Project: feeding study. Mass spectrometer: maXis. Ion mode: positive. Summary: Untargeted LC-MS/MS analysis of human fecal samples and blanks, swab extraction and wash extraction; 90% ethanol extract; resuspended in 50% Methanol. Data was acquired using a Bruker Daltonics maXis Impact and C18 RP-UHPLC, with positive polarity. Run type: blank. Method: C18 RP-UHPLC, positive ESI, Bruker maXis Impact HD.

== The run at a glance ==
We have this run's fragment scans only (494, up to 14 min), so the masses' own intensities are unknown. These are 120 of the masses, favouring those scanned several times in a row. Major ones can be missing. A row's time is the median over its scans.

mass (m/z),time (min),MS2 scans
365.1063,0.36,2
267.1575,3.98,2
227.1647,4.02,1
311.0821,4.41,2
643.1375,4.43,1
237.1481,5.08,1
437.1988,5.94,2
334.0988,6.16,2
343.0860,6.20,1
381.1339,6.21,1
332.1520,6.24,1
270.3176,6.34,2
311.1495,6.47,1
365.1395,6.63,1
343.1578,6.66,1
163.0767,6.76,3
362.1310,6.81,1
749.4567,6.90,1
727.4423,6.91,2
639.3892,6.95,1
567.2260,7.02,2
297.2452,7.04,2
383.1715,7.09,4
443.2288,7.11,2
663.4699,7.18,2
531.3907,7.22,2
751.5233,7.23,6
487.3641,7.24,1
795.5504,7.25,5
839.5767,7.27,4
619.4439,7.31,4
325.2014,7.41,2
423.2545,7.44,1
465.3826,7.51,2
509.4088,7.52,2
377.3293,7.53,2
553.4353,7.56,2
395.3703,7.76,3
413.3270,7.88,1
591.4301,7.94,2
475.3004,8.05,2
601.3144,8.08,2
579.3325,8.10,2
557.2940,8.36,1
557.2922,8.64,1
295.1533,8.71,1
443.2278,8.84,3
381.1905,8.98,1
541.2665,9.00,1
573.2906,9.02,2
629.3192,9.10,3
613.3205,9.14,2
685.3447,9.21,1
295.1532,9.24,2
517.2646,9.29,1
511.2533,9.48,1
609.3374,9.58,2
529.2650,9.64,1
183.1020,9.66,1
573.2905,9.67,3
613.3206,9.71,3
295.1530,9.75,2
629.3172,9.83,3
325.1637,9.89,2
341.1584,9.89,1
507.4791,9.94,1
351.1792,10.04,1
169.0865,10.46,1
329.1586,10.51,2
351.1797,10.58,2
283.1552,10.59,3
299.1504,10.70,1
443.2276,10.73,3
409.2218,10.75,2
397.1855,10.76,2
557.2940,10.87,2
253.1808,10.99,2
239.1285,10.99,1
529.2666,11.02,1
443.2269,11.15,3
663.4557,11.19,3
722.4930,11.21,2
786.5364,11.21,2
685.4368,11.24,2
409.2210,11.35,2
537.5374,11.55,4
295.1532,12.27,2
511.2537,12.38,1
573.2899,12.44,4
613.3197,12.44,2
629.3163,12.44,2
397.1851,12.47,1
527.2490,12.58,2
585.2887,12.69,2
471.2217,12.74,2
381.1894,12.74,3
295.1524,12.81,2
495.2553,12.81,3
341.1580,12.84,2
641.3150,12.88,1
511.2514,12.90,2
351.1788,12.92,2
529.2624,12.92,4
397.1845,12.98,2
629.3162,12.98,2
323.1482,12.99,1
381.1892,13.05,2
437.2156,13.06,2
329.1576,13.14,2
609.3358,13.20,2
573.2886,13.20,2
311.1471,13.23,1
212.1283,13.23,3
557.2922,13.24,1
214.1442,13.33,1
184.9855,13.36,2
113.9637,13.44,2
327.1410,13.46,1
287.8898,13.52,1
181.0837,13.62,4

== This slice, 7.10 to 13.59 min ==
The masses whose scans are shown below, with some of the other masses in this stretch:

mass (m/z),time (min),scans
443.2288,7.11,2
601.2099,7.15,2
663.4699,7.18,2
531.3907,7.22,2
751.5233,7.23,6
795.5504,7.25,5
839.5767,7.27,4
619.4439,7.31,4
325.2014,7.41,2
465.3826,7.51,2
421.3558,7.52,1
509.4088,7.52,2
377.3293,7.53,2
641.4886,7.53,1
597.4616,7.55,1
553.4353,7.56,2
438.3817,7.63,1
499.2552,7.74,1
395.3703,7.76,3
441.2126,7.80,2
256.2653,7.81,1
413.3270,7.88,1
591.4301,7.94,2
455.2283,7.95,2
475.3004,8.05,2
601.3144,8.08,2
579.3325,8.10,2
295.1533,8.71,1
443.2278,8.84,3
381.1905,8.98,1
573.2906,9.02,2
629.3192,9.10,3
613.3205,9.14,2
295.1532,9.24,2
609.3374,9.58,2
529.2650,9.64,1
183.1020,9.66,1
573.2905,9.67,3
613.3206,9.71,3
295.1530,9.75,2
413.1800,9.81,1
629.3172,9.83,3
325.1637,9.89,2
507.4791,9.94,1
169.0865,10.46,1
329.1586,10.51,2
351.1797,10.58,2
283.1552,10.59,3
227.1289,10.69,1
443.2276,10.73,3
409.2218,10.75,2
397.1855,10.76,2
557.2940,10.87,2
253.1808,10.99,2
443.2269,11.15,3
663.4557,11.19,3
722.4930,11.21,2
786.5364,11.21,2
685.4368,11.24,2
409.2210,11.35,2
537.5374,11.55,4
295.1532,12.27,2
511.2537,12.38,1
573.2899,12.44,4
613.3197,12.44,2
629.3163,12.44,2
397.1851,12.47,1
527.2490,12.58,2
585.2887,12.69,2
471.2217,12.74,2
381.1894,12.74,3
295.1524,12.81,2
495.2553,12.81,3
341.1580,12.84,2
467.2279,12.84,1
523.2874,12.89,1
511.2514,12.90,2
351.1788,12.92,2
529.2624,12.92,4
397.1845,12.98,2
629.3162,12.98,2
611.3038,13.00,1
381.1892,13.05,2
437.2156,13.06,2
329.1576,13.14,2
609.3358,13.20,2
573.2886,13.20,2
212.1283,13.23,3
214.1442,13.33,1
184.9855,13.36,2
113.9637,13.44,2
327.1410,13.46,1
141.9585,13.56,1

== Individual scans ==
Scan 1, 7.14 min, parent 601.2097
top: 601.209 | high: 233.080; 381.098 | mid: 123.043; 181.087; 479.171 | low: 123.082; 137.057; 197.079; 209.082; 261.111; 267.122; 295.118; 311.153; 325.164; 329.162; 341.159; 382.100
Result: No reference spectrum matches. Ranked ion formulas (unconfirmed): C22H37N2O17+, score 0.09.

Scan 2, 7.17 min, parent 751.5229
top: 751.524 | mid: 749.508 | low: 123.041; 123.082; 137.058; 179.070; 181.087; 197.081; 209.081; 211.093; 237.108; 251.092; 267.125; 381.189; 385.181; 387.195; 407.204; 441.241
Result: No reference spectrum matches. Ranked ion formulas (unconfirmed): C41H77NaO8P+, score 0.25.

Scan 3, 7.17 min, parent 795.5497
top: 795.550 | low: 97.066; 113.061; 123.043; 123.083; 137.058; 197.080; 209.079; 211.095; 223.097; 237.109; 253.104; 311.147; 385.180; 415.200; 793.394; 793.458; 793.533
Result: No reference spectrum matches. Formula: undetermined. Small ions: 113.061 C6H9O2+, 97.066 C6H9O+.

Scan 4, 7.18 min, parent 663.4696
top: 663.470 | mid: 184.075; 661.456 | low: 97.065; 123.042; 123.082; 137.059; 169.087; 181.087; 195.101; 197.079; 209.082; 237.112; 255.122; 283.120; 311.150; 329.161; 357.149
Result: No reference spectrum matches. Formula: undetermined.

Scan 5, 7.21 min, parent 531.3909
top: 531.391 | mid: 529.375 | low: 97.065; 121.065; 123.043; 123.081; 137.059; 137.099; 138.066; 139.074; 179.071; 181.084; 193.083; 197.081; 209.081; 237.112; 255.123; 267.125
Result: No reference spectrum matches. Ranked ion formulas (unconfirmed): C29H55O8+, score 0.46.

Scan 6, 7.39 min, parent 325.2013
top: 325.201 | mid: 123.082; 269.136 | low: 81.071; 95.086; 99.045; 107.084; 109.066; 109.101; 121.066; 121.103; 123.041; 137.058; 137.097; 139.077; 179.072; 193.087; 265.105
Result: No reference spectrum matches. Ranked ion formulas (unconfirmed): C18H29O5+, score 0.60. Assuming C18H29O5+: assigned ions: 269.136 C14H21O5+, 139.077 C8H11O2+, 109.101 C8H13+, 109.066 C7H9O+, 107.084 C8H11+, 99.045 C5H7O2+, 95.086 C7H11+, 81.071 C6H9+. Losses from the precursor: C4H8 to 269.136.

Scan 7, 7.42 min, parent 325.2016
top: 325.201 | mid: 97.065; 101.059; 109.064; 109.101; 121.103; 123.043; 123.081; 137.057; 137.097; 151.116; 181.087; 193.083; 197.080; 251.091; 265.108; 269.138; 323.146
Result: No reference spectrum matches. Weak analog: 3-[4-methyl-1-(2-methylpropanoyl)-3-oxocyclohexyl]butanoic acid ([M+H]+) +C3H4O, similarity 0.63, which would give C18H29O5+. Ranked ion formulas (unconfirmed): C18H29O5+, score 0.54. If right, neutral C18H28O5, [M+H]+. Assuming C18H29O5+: fragments: 269.138 C14H21O5+, 109.101 C8H13+, 109.064 C7H9O+, 101.059 C5H9O2+, 97.065 C6H9O+. Losses from the precursor: C4H8 to 269.138.

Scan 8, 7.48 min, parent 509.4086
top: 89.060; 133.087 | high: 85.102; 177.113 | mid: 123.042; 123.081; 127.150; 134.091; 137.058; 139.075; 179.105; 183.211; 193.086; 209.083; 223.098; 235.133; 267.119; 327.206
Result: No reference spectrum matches. Formula: undetermined. Small ions: 127.150 C9H19+, 89.060 C4H9O2+, 85.102 C6H13+. Commonly read as 89.060 (polyethylene glycol unit), though other structures fit.

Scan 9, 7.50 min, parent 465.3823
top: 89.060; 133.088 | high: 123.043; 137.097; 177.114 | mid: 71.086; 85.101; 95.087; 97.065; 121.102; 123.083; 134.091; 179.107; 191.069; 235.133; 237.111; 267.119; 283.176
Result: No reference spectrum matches. Formula: undetermined. Small ions: 89.060 C4H9O2+, 85.101 C6H13+, 71.086 C5H11+. Commonly read as 89.060 (polyethylene glycol unit), though other structures fit.

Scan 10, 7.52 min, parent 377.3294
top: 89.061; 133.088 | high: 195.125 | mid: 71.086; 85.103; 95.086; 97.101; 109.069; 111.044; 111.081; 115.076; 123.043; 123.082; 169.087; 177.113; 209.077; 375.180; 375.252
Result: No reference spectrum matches. Formula: undetermined. Small ions: 97.101 C7H13+, 95.086 C7H11+, 89.061 C4H9O2+, 71.086 C5H11+. Commonly read as 89.061 (polyethylene glycol unit), though other structures fit.

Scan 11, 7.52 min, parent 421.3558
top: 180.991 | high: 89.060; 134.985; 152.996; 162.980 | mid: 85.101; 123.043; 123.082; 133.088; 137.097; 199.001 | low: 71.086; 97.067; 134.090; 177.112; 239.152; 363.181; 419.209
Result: Ion formula probably C23H49O6+. Some main peaks are unassigned, so the spectrum may be mixed.

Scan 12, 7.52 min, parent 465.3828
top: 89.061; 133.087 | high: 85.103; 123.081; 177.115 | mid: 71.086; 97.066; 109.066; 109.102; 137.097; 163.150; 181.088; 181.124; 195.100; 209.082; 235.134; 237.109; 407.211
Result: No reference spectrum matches. Formula: undetermined. Small ions: 109.102 C8H13+, 109.066 C7H9O+, 97.066 C6H9O+, 89.061 C4H9O2+, 85.103 C6H13+, 71.086 C5H11+. Commonly read as 89.061 (polyethylene glycol unit), though other structures fit.

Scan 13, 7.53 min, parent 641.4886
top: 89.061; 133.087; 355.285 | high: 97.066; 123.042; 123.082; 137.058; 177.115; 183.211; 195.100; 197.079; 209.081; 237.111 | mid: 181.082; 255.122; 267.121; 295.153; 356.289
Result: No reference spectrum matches. Formula: undetermined. Small ions: 89.061 C4H9O2+. Commonly read as 89.061 (polyethylene glycol unit), though other structures fit.

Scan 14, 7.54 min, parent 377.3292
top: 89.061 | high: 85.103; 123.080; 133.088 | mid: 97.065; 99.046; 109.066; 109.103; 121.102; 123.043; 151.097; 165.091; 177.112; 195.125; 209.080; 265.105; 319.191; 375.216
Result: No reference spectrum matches. Formula: undetermined. Small ions: 109.103 C8H13+, 109.066 C7H9O+, 99.046 C5H7O2+, 89.061 C4H9O2+. Commonly read as 89.061 (polyethylene glycol unit), though other structures fit.

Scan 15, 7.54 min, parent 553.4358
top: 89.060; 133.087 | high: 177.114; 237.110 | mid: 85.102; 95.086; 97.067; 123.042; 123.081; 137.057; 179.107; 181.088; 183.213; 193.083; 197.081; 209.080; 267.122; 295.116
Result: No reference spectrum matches. Formula: undetermined. Small ions: 89.060 C4H9O2+, 85.102 C6H13+. Commonly read as 89.060 (polyethylene glycol unit), though other structures fit.

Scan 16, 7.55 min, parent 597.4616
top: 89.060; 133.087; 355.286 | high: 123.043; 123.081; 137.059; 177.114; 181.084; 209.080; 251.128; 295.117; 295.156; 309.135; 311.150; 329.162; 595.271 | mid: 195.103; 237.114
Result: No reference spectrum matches. Formula: undetermined. Small ions: 89.060 C4H9O2+. Commonly read as 89.060 (polyethylene glycol unit), though other structures fit.

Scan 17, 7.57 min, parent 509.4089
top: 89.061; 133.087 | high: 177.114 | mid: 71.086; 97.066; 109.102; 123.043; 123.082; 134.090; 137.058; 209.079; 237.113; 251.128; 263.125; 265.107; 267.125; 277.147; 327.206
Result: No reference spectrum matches. Formula: undetermined. Small ions: 109.102 C8H13+, 89.061 C4H9O2+, 71.086 C5H11+. Commonly read as 89.061 (polyethylene glycol unit), though other structures fit.

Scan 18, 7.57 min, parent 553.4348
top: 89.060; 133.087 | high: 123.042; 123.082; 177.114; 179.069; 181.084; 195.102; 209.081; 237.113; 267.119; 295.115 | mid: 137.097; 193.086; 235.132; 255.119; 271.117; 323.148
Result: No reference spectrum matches. Formula: undetermined. Small ions: 89.060 C4H9O2+. Commonly read as 89.060 (polyethylene glycol unit), though other structures fit.

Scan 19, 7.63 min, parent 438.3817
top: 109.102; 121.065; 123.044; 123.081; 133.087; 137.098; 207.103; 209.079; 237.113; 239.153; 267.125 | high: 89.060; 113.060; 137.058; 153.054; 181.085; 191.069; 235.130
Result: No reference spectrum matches. Formula: undetermined. Small ions: 109.102 C8H13+, 89.060 C4H9O2+. Commonly read as 89.060 (polyethylene glycol unit), though other structures fit.

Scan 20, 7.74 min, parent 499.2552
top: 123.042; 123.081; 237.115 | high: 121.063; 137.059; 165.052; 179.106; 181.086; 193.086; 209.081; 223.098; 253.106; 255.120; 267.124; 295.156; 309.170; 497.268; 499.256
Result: Ion formula probably C23H40NaO10+.
Fragment ions: 165.052 C7H10NaO3+; 223.098 C12H15O4+; 499.256 C23H40NaO10+ precursor

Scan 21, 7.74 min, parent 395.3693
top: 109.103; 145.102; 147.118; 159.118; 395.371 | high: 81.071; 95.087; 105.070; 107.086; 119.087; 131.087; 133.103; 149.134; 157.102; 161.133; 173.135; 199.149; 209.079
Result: Ion formula probably C29H47+. Likely class: Steroids and steroid derivatives. This scan alone may not settle the call.
Chance of each structure: Ikshusterol, CCC(CCC(C)C1CCC2C3C(O)C=C4CC(O)CCC4(C)C3CCC12C)C(C)C as [M+H-2H2O]+: 15%; Stigmast-4-ene-3,6-diol, CCC(CCC(C)C1CCC2C3CC(O)C4=CC(O)CCC4(C)C3CCC12C)C(C)C as [M+H-2H2O]+: 4%; CCC(CCC(C)C1CCC2C3C=CC4=CC=CCC4(C)C3CCC12C)C(C)C as [M+H]+: 3%; something else: 78%
Fragment ions: 81.071 C6H9+; 95.087 C7H11+; 105.070 C8H9+; 107.086 C8H11+; 109.103 C8H13+; 119.087 C9H11+; 131.087 C10H11+; 133.103 C10H13+; 145.102 C11H13+; 147.118 C11H15+; 149.134 C11H17+; 157.102 C12H13+; 159.118 C12H15+; 161.133 C12H17+; 199.149 C15H19+; 395.371 C29H47+ precursor

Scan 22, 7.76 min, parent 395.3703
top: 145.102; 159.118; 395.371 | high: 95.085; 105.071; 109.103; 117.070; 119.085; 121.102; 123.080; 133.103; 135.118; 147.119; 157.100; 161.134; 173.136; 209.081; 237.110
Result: Ion formula probably C29H47+. Likely class: Steroids and steroid derivatives. This scan alone may not settle the call.
Chance of each structure: Ikshusterol, CCC(CCC(C)C1CCC2C3C(O)C=C4CC(O)CCC4(C)C3CCC12C)C(C)C as [M+H-2H2O]+: 15%; Stigmast-4-ene-3,6-diol, CCC(CCC(C)C1CCC2C3CC(O)C4=CC(O)CCC4(C)C3CCC12C)C(C)C as [M+H-2H2O]+: 4%; CCC(CCC(C)C1CCC2C3C=CC4=CC=CCC4(C)C3CCC12C)C(C)C as [M+H]+: 3%; something else: 78%
Fragment ions: 95.085 C7H11+; 105.071 C8H9+; 109.103 C8H13+; 117.070 C9H9+; 119.085 C9H11+; 133.103 C10H13+; 135.118 C10H15+; 145.102 C11H13+; 157.100 C12H13+; 159.118 C12H15+; 161.134 C12H17+; 395.371 C29H47+ precursor

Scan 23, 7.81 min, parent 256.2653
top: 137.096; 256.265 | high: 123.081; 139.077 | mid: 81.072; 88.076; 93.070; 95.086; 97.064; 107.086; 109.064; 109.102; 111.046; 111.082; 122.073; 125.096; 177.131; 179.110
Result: Ion formula C16H34NO+; adduct and structure open.

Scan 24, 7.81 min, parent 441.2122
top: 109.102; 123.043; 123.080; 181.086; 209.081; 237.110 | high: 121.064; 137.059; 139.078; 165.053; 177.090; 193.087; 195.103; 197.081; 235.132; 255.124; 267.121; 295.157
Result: Ion formula probably C20H34NaO9+. This scan alone may not settle the call.
Fragment ions: 109.102 C8H13+

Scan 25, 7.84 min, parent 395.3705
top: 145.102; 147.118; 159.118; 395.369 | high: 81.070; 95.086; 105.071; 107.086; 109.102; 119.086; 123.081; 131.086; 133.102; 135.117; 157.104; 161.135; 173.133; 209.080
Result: Ion formula probably C29H47+. Likely class: Steroids and steroid derivatives.
Chance of each structure: Ikshusterol, CCC(CCC(C)C1CCC2C3C(O)C=C4CC(O)CCC4(C)C3CCC12C)C(C)C as [M+H-2H2O]+: 19%; Stigmast-4-ene-3,6-diol, CCC(CCC(C)C1CCC2C3CC(O)C4=CC(O)CCC4(C)C3CCC12C)C(C)C as [M+H-2H2O]+: 4%; CCC(CCC(C)C1CCC2C3C=CC4=CC=CCC4(C)C3CCC12C)C(C)C as [M+H]+: 4%; something else: 73%
Fragment ions: 81.070 C6H9+; 95.086 C7H11+; 105.071 C8H9+; 107.086 C8H11+; 109.102 C8H13+; 119.086 C9H11+; 131.086 C10H11+; 133.102 C10H13+; 135.117 C10H15+; 145.102 C11H13+; 147.118 C11H15+; 159.118 C12H15+; 173.133 C13H17+; 395.369 C29H47+ precursor

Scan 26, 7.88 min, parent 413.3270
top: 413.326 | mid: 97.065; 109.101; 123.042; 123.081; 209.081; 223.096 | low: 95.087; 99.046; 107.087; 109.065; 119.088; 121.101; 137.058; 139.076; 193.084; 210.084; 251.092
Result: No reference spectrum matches. Formula: undetermined.

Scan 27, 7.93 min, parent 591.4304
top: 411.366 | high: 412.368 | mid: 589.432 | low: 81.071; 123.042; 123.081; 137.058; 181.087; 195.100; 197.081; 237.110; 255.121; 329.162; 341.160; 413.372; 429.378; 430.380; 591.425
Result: C35H59O7+; most likely C35H58O7 as [M+H]+. No structure assigned. This scan alone may not settle the call.
Chance of each structure for C35H58O7 [M+H]+: CCC(CCC(C)C1CCC2C3C(=O)C=C4CC(OC5OC(CO)C(O)C(O)C5O)CCC4(C)C3CCC12C)C(C)C: 43%; something else: 57%
Fragment ions: 411.366 C29H47O+; 591.425 C35H59O7+ precursor

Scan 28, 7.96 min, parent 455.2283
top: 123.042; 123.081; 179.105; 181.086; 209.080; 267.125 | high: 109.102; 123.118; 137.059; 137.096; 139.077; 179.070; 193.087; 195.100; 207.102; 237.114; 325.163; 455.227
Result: C21H36NaO9+; most likely C21H36O9 as [M+Na]+. No structure assigned. This scan alone may not settle the call.
Fragment ions: 109.102 C8H13+; 123.118 C9H15+; 139.077 C8H11O2+; 207.102 C12H15O3+; 455.227 C21H36NaO9+ precursor

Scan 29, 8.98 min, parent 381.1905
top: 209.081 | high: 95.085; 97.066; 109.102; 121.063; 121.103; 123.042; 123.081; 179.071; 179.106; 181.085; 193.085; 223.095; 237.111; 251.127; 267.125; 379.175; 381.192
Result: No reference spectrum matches. Ranked ion formulas (unconfirmed): C18H30NaO7+, score 0.09. Small ions: 109.102 C8H13+, 97.066 C6H9O+.

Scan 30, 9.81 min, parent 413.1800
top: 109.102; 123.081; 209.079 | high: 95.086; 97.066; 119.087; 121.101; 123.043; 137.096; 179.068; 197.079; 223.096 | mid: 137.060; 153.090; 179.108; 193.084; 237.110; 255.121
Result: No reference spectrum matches. Formula: undetermined. Small ions: 109.102 C8H13+, 95.086 C7H11+.

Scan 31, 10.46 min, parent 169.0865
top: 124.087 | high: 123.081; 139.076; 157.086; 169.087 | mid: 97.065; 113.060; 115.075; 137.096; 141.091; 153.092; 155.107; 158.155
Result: Ion formula probably C9H13O3+.
Fragment ions: 97.065 C6H9O+ (loss of C3H4O2); 113.060 C6H9O2+ (loss of C3H4O); 115.075 C6H11O2+ (loss of C3H2O); 139.076 C8H11O2+ (loss of CH2O); 141.091 C8H13O2+ (loss of CO); 169.087 C9H13O3+ precursor

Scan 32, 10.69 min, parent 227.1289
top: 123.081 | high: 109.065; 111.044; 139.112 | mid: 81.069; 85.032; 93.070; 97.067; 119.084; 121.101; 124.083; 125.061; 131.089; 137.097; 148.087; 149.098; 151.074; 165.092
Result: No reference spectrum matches. Ranked ion formulas (unconfirmed): C12H19O4+, score 0.44; C13H15N4+, score 0.23. Losses from the precursor: C6H10O4 to 81.069. Small ions: 93.070 C7H9+.

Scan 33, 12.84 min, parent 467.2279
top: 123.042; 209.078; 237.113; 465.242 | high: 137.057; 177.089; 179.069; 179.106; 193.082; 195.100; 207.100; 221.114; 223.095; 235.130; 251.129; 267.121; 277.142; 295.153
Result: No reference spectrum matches. Formula: undetermined.

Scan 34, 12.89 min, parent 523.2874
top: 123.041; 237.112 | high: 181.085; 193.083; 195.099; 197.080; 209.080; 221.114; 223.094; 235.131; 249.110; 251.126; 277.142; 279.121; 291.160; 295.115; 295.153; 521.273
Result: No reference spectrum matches. Ranked ion formulas (unconfirmed): C26H44NaO9+, score 0.12.

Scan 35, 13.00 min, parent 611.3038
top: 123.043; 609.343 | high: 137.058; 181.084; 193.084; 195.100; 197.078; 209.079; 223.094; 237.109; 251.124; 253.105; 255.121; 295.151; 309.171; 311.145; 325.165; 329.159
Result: Ion formula probably C27H43N6O10+. The call may need more than this one scan.

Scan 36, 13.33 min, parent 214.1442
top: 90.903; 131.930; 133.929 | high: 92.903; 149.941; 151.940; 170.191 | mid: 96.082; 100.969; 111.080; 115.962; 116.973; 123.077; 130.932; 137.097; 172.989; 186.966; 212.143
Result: Ion formula probably C11H20NO3+. Some main peaks are unassigned, so the spectrum may be mixed.

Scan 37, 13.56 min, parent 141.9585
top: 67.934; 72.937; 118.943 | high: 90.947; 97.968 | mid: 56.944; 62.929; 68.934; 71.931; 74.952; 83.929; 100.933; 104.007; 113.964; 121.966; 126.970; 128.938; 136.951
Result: Likely inorganic or metal-containing ion.

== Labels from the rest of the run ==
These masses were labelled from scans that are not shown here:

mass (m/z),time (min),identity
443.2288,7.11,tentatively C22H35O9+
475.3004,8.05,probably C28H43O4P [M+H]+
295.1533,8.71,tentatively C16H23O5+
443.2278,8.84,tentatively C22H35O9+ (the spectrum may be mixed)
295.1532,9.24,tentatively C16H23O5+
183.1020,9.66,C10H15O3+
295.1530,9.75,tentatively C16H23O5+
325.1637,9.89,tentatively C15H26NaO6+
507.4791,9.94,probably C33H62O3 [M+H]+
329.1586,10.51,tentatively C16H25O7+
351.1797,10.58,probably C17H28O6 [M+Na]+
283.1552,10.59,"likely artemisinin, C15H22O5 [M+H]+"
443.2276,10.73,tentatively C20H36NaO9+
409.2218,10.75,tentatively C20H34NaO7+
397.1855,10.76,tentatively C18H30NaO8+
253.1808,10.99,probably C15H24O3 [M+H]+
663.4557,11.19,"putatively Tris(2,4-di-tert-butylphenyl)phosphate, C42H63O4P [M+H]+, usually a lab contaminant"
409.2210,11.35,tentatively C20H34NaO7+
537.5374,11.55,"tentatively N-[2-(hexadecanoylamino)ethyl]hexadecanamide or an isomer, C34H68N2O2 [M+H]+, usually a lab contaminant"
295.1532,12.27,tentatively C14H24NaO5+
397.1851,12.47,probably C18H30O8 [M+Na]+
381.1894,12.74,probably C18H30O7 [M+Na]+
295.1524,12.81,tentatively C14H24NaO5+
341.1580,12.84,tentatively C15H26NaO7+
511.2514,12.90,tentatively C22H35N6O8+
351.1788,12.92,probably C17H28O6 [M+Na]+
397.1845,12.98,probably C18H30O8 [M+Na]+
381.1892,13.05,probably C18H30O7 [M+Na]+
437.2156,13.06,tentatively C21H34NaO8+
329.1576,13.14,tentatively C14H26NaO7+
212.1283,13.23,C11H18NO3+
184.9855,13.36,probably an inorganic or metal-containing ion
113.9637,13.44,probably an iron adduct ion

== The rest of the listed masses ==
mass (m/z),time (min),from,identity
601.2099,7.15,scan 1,unknown
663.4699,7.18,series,"likely an ethoxylated polymer, in a series with steps of C2H4O"
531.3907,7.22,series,"likely an ethoxylated polymer, in a series with steps of C2H4O"
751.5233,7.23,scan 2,unknown
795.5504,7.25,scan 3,unknown
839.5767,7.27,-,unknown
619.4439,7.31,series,"likely an ethoxylated polymer, in a series with steps of C2H4O"
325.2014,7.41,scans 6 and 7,unknown
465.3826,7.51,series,"likely an ethoxylated polymer, in a series with steps of C2H4O"
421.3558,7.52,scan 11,"tentatively C23H49O6+ (the spectrum may be mixed), in a PEG-type series, so probably a contaminant"
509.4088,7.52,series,"likely an ethoxylated polymer, in a series with steps of C2H4O"
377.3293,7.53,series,"likely an ethoxylated polymer, in a series with steps of C2H4O"
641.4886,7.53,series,"likely an ethoxylated polymer, in a series with steps of C2H4O"
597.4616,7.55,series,"likely an ethoxylated polymer, in a series with steps of C2H4O"
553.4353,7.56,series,"likely an ethoxylated polymer, in a series with steps of C2H4O"
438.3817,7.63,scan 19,unknown
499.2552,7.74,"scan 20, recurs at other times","tentatively C23H40NaO10+ (perhaps background, or a peak's tail)"
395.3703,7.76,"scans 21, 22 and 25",tentatively C29H47+
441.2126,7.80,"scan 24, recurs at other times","tentatively C20H34NaO9+ (perhaps background, or a peak's tail)"
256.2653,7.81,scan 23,probably C16H34NO+
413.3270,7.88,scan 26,unknown
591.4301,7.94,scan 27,probably C35H58O7 [M+H]+
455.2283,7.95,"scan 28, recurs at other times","probably C21H36O9 [M+Na]+ (perhaps background, or a peak's tail)"
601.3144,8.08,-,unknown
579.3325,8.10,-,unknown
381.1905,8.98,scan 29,unknown
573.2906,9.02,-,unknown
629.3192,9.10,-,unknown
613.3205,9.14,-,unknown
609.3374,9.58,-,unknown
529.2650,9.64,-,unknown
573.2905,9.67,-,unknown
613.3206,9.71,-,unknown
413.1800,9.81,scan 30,unknown
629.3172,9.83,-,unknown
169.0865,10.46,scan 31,tentatively C9H13O3+
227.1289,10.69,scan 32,unknown
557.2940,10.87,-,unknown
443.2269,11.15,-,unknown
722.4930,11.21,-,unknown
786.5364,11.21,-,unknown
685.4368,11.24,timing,"probably [M+Na]+ of the molecule that gives 663.4557 (putatively Tris(2,4-di-tert-butylphenyl)phosphate), usually a lab contaminant"
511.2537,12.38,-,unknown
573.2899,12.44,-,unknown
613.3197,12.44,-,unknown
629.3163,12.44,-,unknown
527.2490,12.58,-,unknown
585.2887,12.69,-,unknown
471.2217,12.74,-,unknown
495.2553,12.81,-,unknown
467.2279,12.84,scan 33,unknown
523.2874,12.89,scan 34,unknown
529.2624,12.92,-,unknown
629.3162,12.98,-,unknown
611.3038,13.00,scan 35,tentatively C27H43N6O10+
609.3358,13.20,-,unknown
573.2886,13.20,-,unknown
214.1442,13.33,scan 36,tentatively C11H20NO3+ (the spectrum may be mixed)
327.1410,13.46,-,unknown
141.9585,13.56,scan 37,probably an inorganic or metal-containing ion

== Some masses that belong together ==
- At 11.19 min, 2 masses probably come from one molecule, putatively Tris(2,4-di-tert-butylphenyl)phosphate (C42H63O4P), usually a lab contaminant: 663.4557 [M+H]+ and 685.4368 [M+Na]+.